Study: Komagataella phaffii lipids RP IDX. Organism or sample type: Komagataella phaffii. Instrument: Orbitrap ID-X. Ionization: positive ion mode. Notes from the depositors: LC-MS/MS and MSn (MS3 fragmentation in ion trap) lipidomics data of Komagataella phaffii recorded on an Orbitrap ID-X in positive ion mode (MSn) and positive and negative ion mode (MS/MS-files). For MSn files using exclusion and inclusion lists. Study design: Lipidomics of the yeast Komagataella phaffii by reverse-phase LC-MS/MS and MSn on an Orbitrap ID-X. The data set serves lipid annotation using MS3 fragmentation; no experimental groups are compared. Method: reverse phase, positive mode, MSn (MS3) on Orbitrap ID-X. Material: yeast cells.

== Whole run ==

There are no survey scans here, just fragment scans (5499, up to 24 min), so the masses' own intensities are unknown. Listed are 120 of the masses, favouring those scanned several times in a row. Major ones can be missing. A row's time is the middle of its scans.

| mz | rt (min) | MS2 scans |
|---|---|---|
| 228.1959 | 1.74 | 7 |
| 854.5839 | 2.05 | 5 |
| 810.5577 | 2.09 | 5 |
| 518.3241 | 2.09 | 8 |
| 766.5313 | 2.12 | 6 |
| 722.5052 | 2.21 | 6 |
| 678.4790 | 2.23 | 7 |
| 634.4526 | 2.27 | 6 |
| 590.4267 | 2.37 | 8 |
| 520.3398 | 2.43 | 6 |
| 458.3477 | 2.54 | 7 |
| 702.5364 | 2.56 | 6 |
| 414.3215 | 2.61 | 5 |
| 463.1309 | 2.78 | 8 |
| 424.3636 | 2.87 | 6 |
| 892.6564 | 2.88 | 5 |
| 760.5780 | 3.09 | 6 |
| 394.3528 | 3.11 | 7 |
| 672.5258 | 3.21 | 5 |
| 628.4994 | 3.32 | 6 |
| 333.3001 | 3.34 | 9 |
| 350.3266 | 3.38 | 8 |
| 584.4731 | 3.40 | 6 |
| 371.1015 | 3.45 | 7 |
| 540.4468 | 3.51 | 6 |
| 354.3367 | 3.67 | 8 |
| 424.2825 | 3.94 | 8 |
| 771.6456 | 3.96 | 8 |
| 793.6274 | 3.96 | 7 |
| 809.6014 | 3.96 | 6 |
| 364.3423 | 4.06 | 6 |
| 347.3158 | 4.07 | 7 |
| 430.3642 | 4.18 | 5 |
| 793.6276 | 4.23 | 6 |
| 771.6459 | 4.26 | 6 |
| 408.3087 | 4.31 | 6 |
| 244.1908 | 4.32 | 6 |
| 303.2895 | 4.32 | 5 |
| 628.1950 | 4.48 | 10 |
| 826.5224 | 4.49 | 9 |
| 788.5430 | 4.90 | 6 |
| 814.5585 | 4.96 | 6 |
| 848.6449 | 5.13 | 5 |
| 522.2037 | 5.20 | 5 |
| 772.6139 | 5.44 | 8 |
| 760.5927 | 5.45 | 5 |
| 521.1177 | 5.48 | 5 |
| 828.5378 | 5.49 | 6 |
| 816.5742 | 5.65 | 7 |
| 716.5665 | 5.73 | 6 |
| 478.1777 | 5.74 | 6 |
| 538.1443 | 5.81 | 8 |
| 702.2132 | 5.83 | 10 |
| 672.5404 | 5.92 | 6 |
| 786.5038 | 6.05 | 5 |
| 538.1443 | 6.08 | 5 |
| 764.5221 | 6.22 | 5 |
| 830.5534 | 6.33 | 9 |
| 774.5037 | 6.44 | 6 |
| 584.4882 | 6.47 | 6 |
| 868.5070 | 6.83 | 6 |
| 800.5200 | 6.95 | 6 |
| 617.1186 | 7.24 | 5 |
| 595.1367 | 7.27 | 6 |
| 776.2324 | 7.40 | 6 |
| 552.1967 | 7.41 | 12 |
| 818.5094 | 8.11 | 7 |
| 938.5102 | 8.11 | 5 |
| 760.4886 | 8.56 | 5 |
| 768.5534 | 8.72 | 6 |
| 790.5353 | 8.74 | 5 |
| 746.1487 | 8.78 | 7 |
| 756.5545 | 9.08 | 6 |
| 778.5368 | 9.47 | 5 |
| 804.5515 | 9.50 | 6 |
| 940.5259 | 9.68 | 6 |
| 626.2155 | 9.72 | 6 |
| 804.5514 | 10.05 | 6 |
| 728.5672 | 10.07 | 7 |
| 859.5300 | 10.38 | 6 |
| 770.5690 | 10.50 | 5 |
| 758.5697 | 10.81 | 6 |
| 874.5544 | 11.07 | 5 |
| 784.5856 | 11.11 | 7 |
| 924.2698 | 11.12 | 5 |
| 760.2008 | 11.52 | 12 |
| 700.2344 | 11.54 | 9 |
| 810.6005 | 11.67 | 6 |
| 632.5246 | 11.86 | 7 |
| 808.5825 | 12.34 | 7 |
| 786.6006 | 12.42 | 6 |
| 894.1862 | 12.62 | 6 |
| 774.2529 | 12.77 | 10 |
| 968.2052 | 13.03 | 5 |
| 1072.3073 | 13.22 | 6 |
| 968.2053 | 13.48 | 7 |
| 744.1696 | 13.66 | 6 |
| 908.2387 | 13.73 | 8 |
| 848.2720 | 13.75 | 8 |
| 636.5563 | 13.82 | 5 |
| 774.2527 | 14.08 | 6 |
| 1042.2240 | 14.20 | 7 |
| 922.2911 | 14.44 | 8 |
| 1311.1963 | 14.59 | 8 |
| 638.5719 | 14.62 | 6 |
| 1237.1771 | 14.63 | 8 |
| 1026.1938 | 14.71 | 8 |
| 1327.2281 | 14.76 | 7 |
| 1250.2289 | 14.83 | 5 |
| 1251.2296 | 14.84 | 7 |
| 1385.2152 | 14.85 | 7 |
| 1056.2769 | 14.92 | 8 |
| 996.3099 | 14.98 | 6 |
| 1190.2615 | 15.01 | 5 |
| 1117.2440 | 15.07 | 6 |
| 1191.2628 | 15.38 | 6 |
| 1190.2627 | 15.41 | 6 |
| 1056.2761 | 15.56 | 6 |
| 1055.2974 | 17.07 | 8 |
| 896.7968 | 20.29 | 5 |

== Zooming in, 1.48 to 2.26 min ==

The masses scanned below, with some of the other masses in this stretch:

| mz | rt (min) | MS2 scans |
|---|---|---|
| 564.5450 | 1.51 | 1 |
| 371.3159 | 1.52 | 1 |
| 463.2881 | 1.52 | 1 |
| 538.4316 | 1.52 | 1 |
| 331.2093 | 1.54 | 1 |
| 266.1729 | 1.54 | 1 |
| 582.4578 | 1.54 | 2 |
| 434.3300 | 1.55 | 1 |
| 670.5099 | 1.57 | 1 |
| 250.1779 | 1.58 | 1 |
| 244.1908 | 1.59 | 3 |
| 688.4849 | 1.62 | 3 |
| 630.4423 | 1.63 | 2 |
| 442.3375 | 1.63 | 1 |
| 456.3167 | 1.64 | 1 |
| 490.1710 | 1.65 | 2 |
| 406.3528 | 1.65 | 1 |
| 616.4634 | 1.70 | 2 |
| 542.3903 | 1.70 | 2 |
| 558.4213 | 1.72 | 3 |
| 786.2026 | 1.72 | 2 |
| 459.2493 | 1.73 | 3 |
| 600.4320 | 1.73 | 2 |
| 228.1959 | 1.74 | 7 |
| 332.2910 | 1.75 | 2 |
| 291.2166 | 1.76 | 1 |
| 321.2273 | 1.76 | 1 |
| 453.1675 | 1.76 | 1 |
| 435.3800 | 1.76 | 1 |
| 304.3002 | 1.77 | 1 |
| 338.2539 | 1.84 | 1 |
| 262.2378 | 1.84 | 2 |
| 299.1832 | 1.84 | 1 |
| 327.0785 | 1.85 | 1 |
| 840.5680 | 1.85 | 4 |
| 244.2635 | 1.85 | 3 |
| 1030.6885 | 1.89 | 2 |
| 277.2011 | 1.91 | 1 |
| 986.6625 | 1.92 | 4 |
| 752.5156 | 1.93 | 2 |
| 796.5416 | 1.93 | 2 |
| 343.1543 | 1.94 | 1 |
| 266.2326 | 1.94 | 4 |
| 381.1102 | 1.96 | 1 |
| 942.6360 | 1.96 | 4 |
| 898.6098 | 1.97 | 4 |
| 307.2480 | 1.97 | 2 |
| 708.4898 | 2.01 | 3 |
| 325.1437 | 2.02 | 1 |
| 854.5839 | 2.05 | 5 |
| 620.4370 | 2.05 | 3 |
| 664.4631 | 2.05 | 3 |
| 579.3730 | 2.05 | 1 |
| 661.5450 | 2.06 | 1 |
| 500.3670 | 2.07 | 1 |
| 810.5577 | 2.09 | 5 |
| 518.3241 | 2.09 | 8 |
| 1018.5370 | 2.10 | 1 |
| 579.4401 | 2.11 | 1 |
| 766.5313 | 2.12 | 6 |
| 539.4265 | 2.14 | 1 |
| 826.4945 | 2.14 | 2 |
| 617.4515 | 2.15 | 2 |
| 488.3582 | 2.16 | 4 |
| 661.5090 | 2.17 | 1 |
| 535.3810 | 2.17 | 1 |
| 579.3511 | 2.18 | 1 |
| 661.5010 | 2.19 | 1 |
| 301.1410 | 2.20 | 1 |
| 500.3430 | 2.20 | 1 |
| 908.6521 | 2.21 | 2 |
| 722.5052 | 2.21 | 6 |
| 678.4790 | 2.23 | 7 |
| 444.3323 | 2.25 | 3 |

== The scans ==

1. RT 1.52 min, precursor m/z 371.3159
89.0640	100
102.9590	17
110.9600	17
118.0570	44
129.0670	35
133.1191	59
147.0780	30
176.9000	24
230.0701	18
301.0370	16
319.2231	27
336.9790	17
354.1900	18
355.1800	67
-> Ion formula C22H43O4+; adduct and structure open. This scan alone may not settle the call. Much of the strong signal is not assigned to this ion.

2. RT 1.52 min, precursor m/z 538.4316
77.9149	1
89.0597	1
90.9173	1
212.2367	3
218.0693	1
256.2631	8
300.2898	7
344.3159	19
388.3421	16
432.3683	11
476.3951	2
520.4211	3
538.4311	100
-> Likely CCCCCCCCCCCCN(CCOCCOCCOCCO)CCOCCOCCOCCO or a close isomer (C28H59NO8, [M+H]+).
Peak assignments: 538.4311: C28H60NO8+ (precursor); 520.4211: C28H58NO7+ (H2O lost); 476.3951: C26H54NO6+ (C2H6O2 lost); 432.3683: C24H50NO5+; 388.3421: C22H46NO4+; 344.3159: C20H42NO3+; 300.2898: C18H38NO2+; 256.2631: C16H34NO+; 212.2367: C14H30N+

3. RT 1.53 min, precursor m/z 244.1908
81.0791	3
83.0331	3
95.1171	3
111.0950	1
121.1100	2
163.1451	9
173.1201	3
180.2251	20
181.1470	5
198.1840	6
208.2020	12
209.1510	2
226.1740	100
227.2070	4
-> Ion formula C13H26NO3+; adduct and structure open. Much of the strong signal is not assigned to this ion.

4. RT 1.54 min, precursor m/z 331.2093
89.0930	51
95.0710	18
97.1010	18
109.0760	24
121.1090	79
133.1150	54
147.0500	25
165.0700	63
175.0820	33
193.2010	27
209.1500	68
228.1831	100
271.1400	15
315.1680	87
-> By mass alone: 109.0760 C6H9N2+, 97.1010 C7H13+.

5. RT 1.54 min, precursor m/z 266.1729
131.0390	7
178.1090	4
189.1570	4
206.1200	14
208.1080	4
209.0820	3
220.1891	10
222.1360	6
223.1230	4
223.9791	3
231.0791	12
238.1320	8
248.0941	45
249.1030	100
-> Ion formula C13H25NNaO3+; adduct and structure open. Another ion of the same compound would help confirm this. Much of the strong signal is not assigned to this ion.

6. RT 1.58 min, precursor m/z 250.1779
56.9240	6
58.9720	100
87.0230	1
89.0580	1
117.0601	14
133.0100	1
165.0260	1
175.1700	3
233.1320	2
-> Tentative composition C13H25NNaO2+. Another ion of the same compound would help confirm this. Much of the strong signal is not assigned to this ion.

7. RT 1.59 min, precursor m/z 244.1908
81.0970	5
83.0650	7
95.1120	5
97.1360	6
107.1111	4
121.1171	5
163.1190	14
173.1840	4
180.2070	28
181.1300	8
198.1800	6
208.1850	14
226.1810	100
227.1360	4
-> Tentative composition C13H26NO3+.

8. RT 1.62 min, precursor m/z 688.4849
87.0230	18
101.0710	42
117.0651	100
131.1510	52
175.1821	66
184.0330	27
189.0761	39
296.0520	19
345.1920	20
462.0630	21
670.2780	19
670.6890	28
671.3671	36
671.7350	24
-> By mass alone: 101.0710 C4H9N2O+.

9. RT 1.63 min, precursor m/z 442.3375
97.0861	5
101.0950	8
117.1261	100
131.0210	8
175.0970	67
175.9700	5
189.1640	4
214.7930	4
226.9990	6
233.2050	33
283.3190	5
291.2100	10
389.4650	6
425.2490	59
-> Ion formula C21H48NO8+; adduct and structure open. This scan alone may not settle the call.

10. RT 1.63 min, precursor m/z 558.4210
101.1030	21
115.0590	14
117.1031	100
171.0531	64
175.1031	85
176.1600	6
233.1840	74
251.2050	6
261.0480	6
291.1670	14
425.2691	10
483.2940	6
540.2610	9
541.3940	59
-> Ion formula C27H60NO10+; adduct and structure open. This scan alone may not settle the call.

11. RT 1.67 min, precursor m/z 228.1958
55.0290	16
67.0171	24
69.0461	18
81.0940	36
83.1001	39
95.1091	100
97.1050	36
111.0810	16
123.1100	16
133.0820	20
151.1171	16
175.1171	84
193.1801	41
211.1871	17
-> Tentative composition C13H26NO2+. Much of the strong signal is not assigned to this ion.

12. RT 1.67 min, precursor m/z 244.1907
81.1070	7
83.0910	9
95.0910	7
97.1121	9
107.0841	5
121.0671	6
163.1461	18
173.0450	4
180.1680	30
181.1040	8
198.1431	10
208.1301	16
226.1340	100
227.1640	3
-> Tentative composition C13H26NO3+. Much of the strong signal is not assigned to this ion.

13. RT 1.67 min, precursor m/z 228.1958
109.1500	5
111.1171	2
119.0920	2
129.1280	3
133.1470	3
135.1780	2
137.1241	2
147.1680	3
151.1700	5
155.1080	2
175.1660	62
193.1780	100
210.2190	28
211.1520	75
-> Tentative composition C13H26NO2+. This scan alone may not settle the call. Much of the strong signal is not assigned to this ion.

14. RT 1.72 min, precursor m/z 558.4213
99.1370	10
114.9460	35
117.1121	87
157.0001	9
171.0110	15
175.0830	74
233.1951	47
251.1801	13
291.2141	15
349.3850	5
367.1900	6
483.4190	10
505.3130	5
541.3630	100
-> Ion formula C27H60NO10+; adduct and structure open. This scan alone may not settle the call.

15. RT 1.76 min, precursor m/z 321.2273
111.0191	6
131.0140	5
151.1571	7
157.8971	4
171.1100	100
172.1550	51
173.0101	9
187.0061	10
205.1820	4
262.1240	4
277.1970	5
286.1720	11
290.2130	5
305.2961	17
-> By mass alone: 172.1550 C7H18N5+, 111.0191 C4H3N2O2+.

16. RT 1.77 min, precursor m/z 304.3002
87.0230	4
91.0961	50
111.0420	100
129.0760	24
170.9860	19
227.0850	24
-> Tentative composition C21H38N+. This scan alone may not settle the call.

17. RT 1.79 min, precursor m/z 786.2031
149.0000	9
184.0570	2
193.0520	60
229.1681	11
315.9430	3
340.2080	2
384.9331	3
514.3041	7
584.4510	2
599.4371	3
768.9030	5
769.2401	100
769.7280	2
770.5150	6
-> Tentative composition C40H36NO16+. Much of the strong signal is not assigned to this ion.

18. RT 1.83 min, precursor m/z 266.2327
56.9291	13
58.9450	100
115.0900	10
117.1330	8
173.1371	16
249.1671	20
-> Ion formula C13H32NO4+; adduct and structure open. This scan alone may not settle the call. Much of the strong signal is not assigned to this ion.

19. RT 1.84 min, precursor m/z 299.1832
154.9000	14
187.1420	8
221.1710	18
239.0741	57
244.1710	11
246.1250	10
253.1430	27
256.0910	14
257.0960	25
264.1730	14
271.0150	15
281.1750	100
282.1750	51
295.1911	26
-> Tentative composition C14H28NaO5+. Another ion of the same compound would help confirm this. Much of the strong signal is not assigned to this ion.

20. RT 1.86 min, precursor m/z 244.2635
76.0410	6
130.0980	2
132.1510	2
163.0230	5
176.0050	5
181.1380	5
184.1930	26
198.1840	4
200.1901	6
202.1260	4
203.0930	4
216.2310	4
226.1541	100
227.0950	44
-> Tentative composition C15H34NO+. This scan alone may not settle the call. Much of the strong signal is not assigned to this ion.

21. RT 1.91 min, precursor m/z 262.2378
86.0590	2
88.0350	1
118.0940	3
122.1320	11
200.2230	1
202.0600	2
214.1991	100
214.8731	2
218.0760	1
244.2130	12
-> Ion formula C14H32NO3+; adduct and structure open. This scan alone may not settle the call. Much of the strong signal is not assigned to this ion.

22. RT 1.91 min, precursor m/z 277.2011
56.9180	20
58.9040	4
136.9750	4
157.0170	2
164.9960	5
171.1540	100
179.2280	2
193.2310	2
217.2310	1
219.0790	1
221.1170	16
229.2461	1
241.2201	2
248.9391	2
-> Ion formula C14H29O5+; adduct and structure open. This scan alone may not settle the call. Much of the strong signal is not assigned to this ion.

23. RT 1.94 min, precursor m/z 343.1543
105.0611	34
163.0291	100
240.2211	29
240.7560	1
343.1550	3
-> Tentative composition C20H23O5+. This scan alone may not settle the call. Much of the strong signal is not assigned to this ion.

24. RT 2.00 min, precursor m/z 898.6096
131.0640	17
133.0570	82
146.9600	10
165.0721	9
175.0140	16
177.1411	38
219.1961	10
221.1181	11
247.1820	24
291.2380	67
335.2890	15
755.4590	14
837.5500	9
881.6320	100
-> Tentative composition C45H88NO16+. This scan alone may not settle the call.

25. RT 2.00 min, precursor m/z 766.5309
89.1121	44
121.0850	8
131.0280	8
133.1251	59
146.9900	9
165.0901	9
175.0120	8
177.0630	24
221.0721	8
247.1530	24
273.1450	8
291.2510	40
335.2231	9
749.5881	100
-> Ion formula C39H76NO13+; adduct and structure open. This scan alone may not settle the call.

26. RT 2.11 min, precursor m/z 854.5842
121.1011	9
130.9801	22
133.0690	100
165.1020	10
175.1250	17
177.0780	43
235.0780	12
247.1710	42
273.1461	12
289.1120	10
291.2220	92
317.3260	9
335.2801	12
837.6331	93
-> Tentative composition C43H84NO15+. This scan alone may not settle the call.

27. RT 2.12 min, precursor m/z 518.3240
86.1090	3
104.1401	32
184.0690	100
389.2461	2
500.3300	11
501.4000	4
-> Tentative composition C26H49NO7P+.

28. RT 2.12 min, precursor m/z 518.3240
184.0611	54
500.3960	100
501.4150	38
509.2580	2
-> Tentative composition C26H49NO7P+. This scan alone may not settle the call. Much of the strong signal is not assigned to this ion.

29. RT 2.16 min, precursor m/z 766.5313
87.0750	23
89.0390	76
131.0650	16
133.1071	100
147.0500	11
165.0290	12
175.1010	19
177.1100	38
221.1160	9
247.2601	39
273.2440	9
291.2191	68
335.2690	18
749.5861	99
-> Ion formula C39H76NO13+; adduct and structure open. This scan alone may not settle the call.

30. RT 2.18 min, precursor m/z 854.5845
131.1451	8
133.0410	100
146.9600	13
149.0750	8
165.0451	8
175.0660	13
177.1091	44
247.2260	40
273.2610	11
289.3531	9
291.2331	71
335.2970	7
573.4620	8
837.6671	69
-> Tentative composition C43H84NO15+. This scan alone may not settle the call.

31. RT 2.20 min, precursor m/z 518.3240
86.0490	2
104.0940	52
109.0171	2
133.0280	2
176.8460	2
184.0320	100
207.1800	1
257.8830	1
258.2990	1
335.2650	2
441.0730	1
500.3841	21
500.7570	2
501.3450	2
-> Ion formula C26H49NO7P+; adduct and structure open. This scan alone may not settle the call.

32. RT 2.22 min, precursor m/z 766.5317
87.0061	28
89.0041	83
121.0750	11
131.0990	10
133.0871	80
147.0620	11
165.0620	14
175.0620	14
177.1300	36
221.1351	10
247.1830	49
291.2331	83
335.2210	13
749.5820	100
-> Ion formula C39H76NO13+; adduct and structure open. This scan alone may not settle the call.

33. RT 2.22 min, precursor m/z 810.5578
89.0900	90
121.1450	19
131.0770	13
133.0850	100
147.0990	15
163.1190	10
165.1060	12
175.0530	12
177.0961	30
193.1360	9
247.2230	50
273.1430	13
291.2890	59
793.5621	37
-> Ion formula C41H80NO14+; adduct and structure open. This scan alone may not settle the call.

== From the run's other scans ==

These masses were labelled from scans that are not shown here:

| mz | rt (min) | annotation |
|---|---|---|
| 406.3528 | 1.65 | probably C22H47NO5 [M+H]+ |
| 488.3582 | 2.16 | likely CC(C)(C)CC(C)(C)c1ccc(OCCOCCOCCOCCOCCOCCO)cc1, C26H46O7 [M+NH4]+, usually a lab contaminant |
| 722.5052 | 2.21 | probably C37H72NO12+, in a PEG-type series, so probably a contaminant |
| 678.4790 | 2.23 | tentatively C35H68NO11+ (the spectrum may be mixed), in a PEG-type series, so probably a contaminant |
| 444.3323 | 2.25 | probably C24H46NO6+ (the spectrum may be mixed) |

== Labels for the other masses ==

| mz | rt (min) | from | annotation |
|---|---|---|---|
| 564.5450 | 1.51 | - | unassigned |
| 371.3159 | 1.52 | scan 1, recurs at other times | probably C22H43O4+ (the spectrum may be mixed) (perhaps background, or a peak's tail) |
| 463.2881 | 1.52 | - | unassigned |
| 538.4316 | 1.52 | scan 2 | likely CCCCCCCCCCCCN(CCOCCOCCOCCO)CCOCCOCCOCCO or an isomer, C28H59NO8 [M+H]+, usually a lab contaminant |
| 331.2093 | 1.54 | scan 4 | unassigned |
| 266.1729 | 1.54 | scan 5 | probably C13H25NNaO3+ (the spectrum may be mixed) |
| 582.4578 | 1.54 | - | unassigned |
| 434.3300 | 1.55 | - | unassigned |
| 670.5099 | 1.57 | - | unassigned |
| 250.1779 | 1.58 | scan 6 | tentatively C13H25NNaO2+ (the spectrum may be mixed) |
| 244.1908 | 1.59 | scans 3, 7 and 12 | probably C13H26NO3+ (the spectrum may be mixed) |
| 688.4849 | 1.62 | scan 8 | unassigned |
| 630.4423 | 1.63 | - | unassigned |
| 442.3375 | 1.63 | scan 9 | probably C21H48NO8+ |
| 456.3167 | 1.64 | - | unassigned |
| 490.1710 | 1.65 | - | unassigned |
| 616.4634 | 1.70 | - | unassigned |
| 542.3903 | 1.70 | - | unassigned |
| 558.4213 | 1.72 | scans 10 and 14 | probably C27H60NO10+ |
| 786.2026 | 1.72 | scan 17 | tentatively C40H36NO16+ (the spectrum may be mixed) |
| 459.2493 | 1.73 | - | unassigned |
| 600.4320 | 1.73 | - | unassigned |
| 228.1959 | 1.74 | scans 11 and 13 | tentatively C13H26NO2+ (the spectrum may be mixed) |
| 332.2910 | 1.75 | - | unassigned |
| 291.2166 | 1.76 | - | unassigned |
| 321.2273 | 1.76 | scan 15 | unassigned |
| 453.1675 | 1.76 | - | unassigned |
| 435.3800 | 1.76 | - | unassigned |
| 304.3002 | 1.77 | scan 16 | tentatively C21H38N+ |
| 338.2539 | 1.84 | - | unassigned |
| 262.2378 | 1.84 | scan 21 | probably C14H32NO3+ (the spectrum may be mixed) |
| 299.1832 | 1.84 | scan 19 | tentatively C14H28NaO5+ (the spectrum may be mixed) |
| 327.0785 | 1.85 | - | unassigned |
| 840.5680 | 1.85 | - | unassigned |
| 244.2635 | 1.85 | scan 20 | tentatively C15H34NO+ (the spectrum may be mixed) |
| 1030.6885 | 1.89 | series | probably an ethoxylated polymer, in a series 44.026 Da apart in neutral mass |
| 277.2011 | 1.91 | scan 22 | probably C14H29O5+ (the spectrum may be mixed) |
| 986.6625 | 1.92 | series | probably an ethoxylated polymer, in a series 44.026 Da apart in neutral mass |
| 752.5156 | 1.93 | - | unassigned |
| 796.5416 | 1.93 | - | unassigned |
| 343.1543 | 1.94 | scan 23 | tentatively C20H23O5+ (the spectrum may be mixed) |
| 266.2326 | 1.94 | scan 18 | probably C13H32NO4+ (the spectrum may be mixed) |
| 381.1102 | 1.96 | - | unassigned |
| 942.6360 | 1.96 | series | probably an ethoxylated polymer, in a series 44.026 Da apart in neutral mass |
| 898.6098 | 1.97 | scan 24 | tentatively C45H88NO16+, in a PEG-type series, so probably a contaminant |
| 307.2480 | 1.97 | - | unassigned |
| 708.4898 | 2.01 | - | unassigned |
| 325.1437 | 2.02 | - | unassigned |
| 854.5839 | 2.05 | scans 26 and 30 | tentatively C43H84NO15+, in a PEG-type series, so probably a contaminant |
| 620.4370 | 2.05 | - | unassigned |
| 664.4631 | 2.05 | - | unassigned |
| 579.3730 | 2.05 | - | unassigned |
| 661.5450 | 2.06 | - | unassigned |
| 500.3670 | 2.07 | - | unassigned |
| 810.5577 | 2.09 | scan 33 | probably C41H80NO14+, in a PEG-type series, so probably a contaminant |
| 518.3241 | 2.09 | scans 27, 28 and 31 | tentatively C26H49NO7P+ |
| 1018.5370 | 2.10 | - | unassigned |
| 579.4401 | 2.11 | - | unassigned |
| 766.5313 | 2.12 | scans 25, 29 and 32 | probably C39H76NO13+, in a PEG-type series, so probably a contaminant |
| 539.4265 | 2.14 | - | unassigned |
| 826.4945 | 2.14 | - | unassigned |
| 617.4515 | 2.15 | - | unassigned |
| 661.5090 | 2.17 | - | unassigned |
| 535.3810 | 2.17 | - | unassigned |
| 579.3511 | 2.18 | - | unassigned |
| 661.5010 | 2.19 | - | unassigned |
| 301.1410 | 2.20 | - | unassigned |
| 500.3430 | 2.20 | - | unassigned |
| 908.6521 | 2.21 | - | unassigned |